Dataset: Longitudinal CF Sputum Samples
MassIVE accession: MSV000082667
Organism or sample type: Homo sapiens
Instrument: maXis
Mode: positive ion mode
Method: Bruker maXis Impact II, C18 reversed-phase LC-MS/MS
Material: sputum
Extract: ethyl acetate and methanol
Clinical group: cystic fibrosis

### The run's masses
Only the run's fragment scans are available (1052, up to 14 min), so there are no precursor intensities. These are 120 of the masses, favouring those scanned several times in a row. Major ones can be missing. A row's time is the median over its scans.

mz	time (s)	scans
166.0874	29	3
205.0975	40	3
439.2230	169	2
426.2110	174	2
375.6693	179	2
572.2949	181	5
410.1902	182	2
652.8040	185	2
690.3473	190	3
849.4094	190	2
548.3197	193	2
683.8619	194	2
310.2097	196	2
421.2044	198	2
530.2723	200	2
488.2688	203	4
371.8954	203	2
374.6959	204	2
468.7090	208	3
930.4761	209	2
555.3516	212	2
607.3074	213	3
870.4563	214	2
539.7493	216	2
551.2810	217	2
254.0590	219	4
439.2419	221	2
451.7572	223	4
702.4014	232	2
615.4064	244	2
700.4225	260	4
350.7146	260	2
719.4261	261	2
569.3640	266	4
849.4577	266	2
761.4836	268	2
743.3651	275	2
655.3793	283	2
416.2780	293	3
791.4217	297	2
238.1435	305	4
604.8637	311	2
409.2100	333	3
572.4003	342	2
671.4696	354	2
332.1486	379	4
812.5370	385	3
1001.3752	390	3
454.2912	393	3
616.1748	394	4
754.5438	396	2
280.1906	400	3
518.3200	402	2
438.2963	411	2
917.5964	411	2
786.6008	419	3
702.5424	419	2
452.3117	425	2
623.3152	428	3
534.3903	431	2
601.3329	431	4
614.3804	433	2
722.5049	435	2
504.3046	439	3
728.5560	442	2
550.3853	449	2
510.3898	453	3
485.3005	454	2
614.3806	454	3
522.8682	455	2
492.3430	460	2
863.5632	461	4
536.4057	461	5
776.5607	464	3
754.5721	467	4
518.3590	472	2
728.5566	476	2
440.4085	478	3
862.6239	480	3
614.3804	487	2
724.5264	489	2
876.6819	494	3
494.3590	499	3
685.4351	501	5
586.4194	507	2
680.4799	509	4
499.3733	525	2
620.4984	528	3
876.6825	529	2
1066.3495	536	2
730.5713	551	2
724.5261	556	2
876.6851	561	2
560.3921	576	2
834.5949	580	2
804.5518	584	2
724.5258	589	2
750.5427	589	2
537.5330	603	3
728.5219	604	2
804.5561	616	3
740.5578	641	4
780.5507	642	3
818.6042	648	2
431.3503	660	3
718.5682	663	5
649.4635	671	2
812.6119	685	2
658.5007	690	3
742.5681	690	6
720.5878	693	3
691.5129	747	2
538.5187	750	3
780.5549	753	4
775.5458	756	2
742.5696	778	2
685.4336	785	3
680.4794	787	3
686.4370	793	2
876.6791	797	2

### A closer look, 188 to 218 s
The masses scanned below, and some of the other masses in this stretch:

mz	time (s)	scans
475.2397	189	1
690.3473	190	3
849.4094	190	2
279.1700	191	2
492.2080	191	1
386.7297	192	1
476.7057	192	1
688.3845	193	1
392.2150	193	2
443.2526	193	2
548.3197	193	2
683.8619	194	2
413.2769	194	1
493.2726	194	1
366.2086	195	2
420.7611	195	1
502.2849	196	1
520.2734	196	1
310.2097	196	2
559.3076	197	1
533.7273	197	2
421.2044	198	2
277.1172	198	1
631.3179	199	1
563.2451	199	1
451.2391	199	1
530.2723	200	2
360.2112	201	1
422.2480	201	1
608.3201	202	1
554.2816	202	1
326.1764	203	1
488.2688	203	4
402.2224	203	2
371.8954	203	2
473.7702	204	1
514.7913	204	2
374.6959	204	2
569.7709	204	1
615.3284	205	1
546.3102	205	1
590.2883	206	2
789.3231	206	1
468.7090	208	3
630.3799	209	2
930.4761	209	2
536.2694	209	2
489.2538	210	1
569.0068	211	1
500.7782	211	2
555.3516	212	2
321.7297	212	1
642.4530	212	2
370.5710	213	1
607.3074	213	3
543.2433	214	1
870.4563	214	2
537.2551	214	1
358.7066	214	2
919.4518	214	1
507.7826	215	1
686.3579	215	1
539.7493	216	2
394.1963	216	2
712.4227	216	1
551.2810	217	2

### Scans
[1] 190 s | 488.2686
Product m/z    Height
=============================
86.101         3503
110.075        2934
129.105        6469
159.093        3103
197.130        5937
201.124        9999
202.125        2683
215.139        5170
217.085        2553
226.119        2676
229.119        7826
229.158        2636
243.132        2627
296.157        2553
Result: Tentative composition C21H38N5O8+. This scan alone may not settle the call.
Fragment ions: 159.093 = C10H11N2+; 197.130 = C10H17N2O2+; 201.124 = C9H17N2O3+; 217.085 = C11H11N3O2+•; 226.119 = C10H16N3O3+; 229.119 = C10H17N2O4+; 229.158 = C14H19N3+•; 243.132 = C6H19N4O6+; 296.157 = C9H22N5O6+ (loss of C12H16O2)

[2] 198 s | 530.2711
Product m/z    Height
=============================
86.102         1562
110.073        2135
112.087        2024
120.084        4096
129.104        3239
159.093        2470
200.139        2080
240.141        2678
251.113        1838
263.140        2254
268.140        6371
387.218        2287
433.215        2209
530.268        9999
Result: Small ions: 159.093 C10H11N2+, 112.087 C5H10N3+. No confident formula. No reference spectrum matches.

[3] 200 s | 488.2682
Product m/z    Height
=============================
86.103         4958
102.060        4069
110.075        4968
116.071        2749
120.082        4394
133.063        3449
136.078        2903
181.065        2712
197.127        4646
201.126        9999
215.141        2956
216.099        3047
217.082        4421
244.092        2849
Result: C21H38N5O8+; most likely C21H37N5O8 as [M+H]+. No structure assigned. This scan alone may not settle the call.
Fragment ions: 116.071 = C5H10NO2+; 120.082 = C8H10N+; 181.065 = C13H9O+; 197.127 = C8H15N5O+•; 215.141 = C10H19N2O3+; 216.099 = C8H14N3O4+; 217.082 = C8H13N2O5+

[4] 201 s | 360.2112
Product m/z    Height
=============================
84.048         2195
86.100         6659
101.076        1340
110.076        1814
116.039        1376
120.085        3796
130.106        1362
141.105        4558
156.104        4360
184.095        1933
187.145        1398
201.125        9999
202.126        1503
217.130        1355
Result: Tentative composition C16H30N3O6+. Much of the strong signal is not assigned to this ion.

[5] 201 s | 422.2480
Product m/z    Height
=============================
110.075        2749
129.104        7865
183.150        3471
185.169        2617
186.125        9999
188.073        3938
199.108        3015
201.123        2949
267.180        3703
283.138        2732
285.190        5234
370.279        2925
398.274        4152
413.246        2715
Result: No confident formula. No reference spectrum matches.

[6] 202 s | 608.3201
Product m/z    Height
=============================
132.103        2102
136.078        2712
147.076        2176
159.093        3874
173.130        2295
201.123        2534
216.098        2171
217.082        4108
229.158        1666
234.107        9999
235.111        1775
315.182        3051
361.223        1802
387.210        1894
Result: Small ions: 159.093 C10H11N2+, 132.103 C6H14NO2+. No confident formula. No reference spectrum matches.

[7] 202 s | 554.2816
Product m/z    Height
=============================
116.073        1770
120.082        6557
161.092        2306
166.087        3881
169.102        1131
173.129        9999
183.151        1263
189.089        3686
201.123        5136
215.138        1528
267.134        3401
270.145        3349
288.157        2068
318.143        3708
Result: C25H40N5O9+; most likely C25H39N5O9 as [M+H]+. No structure assigned.
Fragment ions: 161.092 = C6H13N2O3+; 166.087 = C9H12NO2+; 169.102 = C13H13+; 173.129 = C8H17N2O2+; 183.151 = C10H19N2O+; 189.089 = C7H13N2O4+; 270.145 = C12H20N3O4+; 288.157 = C12H22N3O5+; 318.143 = C11H20N5O6+

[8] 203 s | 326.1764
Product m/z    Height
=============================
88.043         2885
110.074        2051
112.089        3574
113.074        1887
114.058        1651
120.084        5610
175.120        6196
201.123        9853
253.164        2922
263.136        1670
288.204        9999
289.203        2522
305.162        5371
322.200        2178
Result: No confident formula. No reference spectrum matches.

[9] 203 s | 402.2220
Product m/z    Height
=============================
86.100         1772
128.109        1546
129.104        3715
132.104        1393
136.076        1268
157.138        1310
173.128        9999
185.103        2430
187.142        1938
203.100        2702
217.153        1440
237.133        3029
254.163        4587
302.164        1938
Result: Tentative composition C18H32N3O7+.
Fragment ions: 136.076 = C8H10NO+; 173.128 = C8H17N2O2+; 237.133 = C10H21O6+ (loss of C8H11N3O); 254.163 = C13H22N2O3+•; 302.164 = C17H22N2O3+•

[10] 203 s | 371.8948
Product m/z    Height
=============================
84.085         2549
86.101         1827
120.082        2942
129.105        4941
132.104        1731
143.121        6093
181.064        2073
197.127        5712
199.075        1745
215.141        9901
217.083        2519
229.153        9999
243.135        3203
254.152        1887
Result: No confident formula. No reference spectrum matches.

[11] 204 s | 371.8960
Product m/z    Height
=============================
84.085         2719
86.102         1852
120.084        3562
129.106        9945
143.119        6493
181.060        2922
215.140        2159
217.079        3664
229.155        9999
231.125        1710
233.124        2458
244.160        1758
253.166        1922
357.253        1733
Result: Small ions: 143.119 C7H15N2O+. No confident formula. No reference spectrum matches.

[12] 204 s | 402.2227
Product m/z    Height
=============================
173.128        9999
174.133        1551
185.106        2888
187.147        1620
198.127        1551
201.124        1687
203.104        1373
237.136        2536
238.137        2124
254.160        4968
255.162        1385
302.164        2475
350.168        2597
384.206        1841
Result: Tentative composition C18H32N3O7+. This scan alone may not settle the call.
Fragment ions: 173.128 = C8H17N2O2+; 201.124 = C9H17N2O3+; 203.104 = C8H15N2O4+ (loss of C10H17NO3); 237.136 = C10H21O6+ (loss of C8H11N3O); 238.137 = C17H18O+•; 254.160 = C10H24NO6+ (loss of C8H8N2O); 302.164 = C17H22N2O3+•

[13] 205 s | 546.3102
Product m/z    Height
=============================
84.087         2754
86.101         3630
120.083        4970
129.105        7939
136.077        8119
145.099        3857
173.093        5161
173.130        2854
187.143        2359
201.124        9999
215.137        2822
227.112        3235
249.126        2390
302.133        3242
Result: Small ions: 173.093 C7H13N2O3+. No confident formula. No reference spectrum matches.

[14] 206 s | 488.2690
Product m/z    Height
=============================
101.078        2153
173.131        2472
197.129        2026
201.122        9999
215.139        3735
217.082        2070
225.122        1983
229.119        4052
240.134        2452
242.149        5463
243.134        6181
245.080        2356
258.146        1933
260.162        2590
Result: C21H38N5O8+; most likely C21H37N5O8 as [M+H]+. No structure assigned. This scan alone may not settle the call.
Fragment ions: 197.129 = C10H17N2O2+; 215.139 = C10H19N2O3+; 217.082 = C8H13N2O5+; 229.119 = C10H17N2O4+; 240.134 = C11H18N3O3+; 245.080 = C12H11N3O3+•; 258.146 = C11H20N3O4+; 260.162 = C11H22N3O4+

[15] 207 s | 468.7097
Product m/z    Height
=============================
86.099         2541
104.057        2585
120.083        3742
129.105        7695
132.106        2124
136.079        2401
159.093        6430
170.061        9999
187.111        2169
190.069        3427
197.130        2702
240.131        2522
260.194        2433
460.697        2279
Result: No confident formula. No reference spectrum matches.

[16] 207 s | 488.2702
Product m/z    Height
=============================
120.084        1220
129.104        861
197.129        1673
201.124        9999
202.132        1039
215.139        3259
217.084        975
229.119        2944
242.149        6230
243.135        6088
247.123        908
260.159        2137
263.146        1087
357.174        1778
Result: C21H38N5O8+; most likely C21H37N5O8 as [M+H]+. No structure assigned.
Fragment ions: 197.129 = C10H17N2O2+; 201.124 = C9H17N2O3+; 217.084 = C8H13N2O5+; 229.119 = C10H17N2O4+; 243.135 = C11H19N2O4+; 247.123 = C17H15N2+

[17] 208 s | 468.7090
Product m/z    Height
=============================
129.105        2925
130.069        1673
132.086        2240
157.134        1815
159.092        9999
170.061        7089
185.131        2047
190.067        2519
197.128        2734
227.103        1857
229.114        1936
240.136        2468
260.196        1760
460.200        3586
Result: Small ions: 159.092 C10H11N2+. No confident formula. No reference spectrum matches.

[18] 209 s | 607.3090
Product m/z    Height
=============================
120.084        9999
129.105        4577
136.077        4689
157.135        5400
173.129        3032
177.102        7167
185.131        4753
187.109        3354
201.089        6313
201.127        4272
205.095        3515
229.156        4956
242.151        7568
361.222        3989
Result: C28H43N6O9+; most likely C28H42N6O9 as [M+H]+. No structure assigned.
Fragment ions: 136.077 = C8H10NO+; 173.129 = C8H17N2O2+; 177.102 = C8H11N5+•; 187.109 = C8H15N2O3+; 201.127 = C12H15N3+•; 229.156 = C11H21N2O3+; 242.151 = C11H20N3O3+

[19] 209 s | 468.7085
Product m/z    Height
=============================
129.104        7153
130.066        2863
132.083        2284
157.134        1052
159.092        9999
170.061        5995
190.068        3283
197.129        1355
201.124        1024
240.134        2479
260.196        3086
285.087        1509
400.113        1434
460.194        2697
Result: Small ions: 159.092 C10H11N2+, 157.134 C8H17N2O+, 130.066 C9H8N+. No confident formula. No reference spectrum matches.

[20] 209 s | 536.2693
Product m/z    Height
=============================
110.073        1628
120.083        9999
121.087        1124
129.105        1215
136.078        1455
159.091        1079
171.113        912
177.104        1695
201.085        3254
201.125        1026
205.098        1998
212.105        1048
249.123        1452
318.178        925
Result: Tentative composition C25H38N5O8+.

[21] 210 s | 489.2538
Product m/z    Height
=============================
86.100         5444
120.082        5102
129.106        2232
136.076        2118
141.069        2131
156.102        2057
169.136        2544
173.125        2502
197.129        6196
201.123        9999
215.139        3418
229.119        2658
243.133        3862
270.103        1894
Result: Tentative composition C21H37N4O9+.

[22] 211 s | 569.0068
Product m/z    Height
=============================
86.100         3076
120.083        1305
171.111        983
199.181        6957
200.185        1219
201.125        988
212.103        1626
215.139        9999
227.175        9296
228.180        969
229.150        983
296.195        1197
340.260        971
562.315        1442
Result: No confident formula. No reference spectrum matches.

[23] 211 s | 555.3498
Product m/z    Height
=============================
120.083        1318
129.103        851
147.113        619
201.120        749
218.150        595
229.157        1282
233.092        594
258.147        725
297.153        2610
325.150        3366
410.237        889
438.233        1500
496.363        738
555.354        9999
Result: Small ions: 147.113 C6H15N2O2+, 129.103 C6H13N2O+. No confident formula. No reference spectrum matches.

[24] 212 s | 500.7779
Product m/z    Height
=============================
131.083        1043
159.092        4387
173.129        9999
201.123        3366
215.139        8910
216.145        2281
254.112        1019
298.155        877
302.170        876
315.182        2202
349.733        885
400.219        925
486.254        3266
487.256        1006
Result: Small ions: 159.092 C10H11N2+. No confident formula. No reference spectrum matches.

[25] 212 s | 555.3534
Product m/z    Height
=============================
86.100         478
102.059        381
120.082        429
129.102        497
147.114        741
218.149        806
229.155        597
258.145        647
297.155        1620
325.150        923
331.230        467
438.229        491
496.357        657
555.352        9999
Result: Small ions: 120.082 C8H10N+. No confident formula. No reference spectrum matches.

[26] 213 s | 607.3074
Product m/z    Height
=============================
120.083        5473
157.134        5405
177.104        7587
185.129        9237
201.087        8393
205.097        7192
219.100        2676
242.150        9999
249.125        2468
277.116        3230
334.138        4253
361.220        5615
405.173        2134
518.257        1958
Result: C28H43N6O9+; most likely C28H42N6O9 as [M+H]+. No structure assigned.
Ranked candidates for C28H42N6O9 [M+H]+: 11% CC(C)CC(NC(=O)C(C)N)C(=O)NCC(=O)NC(Cc1ccccc1)C(=O)NC(CCC(=O)O)C(=O)NC(C)C(=O)O (in silico); 89% not listed
Fragment ions: 157.134 = C8H17N2O+; 177.104 = C10H13N2O+; 185.129 = C9H17N2O2+; 201.087 = C8H13N2O4+; 205.097 = C9H11N5O+•; 242.150 = C11H20N3O3+; 249.125 = C13H17N2O3+; 277.116 = C9H17N4O6+; 334.138 = C11H20N5O7+

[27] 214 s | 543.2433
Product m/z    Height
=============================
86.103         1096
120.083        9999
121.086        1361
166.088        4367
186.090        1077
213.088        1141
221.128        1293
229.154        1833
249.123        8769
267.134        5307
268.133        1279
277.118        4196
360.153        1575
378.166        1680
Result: C27H35N4O8+; most likely C27H34N4O8 as [M+H]+. No structure assigned.
Ranked candidates for C27H34N4O8 [M+H]+: 16% CC(O)C(NC(=O)C(CCC(=O)O)NC(=O)C(N)Cc1ccccc1)C(=O)NC(Cc1ccccc1)C(=O)O (in silico); 84% not listed
Fragment ions: 213.088 = C9H13N2O4+; 221.128 = C12H17N2O2+; 249.123 = C13H17N2O3+; 267.134 = C13H19N2O4+; 360.153 = C15H24N2O8+•; 378.166 = C18H24N3O6+ (loss of C9H11NO2)

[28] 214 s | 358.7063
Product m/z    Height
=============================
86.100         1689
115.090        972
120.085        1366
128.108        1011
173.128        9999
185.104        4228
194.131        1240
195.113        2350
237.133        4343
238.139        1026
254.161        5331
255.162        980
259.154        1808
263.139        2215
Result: Small ions: 128.108 C7H14NO+. No confident formula. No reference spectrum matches.

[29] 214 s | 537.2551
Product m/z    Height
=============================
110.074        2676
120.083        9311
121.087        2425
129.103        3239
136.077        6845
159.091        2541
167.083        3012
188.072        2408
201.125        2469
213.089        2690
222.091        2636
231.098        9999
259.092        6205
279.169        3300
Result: Small ions: 136.077 C8H10NO+, 129.103 C6H13N2O+. No confident formula. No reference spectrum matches.

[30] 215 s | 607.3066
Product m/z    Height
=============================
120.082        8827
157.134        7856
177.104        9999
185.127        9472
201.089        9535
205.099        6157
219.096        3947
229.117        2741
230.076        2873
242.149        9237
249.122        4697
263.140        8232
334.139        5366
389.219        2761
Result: C28H43N6O9+; most likely C28H42N6O9 as [M+H]+. No structure assigned.
Fragment ions: 120.082 = C8H10N+; 157.134 = C8H17N2O+; 177.104 = C10H13N2O+; 205.099 = C11H13N2O2+; 229.117 = C8H15N5O3+•; 242.149 = C9H18N6O2+•; 263.140 = C14H19N2O3+

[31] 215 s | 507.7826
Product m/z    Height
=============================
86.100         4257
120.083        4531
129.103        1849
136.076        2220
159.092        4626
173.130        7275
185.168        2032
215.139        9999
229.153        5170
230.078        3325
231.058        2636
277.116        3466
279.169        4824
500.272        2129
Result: Small ions: 159.092 C10H11N2+, 129.103 C6H13N2O+. No confident formula. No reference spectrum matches.

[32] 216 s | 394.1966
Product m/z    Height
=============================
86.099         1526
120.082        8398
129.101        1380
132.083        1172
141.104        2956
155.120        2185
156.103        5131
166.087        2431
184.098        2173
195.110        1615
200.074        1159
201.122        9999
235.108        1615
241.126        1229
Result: C19H28N3O6+; most likely C19H27N3O6 as [M+H]+. No structure assigned.

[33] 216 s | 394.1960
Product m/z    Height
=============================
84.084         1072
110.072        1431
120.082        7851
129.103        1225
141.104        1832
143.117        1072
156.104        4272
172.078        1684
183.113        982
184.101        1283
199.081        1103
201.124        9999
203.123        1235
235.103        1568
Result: C19H28N3O6+; most likely C19H27N3O6 as [M+H]+. No structure assigned.

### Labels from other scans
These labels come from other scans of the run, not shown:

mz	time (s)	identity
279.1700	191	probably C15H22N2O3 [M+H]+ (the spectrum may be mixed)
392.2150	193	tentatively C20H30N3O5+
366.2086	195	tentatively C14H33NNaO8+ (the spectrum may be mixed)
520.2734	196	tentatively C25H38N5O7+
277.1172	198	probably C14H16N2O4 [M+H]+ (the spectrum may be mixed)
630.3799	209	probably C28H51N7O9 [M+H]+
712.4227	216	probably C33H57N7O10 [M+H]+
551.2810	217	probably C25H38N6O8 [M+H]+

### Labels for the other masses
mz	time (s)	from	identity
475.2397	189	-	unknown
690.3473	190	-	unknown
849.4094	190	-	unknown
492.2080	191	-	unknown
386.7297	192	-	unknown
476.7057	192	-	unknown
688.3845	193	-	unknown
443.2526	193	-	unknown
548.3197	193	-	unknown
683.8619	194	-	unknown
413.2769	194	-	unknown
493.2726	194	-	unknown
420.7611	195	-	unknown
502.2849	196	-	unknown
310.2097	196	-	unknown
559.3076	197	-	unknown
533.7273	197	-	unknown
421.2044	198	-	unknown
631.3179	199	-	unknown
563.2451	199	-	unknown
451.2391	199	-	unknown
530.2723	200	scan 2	unknown
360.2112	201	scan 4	tentatively C16H30N3O6+ (the spectrum may be mixed)
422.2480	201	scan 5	unknown
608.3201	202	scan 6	unknown
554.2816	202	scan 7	probably C25H39N5O9 [M+H]+
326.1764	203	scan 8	unknown
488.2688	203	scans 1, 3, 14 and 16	probably C21H37N5O8 [M+H]+
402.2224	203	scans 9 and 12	tentatively C18H32N3O7+
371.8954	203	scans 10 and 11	unknown
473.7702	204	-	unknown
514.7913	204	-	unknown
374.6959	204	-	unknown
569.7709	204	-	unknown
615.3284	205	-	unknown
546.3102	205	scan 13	unknown
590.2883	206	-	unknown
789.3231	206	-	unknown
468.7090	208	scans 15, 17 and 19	unknown
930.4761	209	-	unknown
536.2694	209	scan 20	tentatively C25H38N5O8+
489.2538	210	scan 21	tentatively C21H37N4O9+
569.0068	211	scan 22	unknown
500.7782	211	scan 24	unknown
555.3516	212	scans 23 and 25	unknown
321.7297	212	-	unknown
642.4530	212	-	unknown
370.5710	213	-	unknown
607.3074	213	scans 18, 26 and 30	probably C28H42N6O9 [M+H]+
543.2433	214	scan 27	probably C27H34N4O8 [M+H]+
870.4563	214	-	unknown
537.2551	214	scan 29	unknown
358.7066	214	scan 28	unknown
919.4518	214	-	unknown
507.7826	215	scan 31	unknown
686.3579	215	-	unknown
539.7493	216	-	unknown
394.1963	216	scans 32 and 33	probably C19H27N3O6 [M+H]+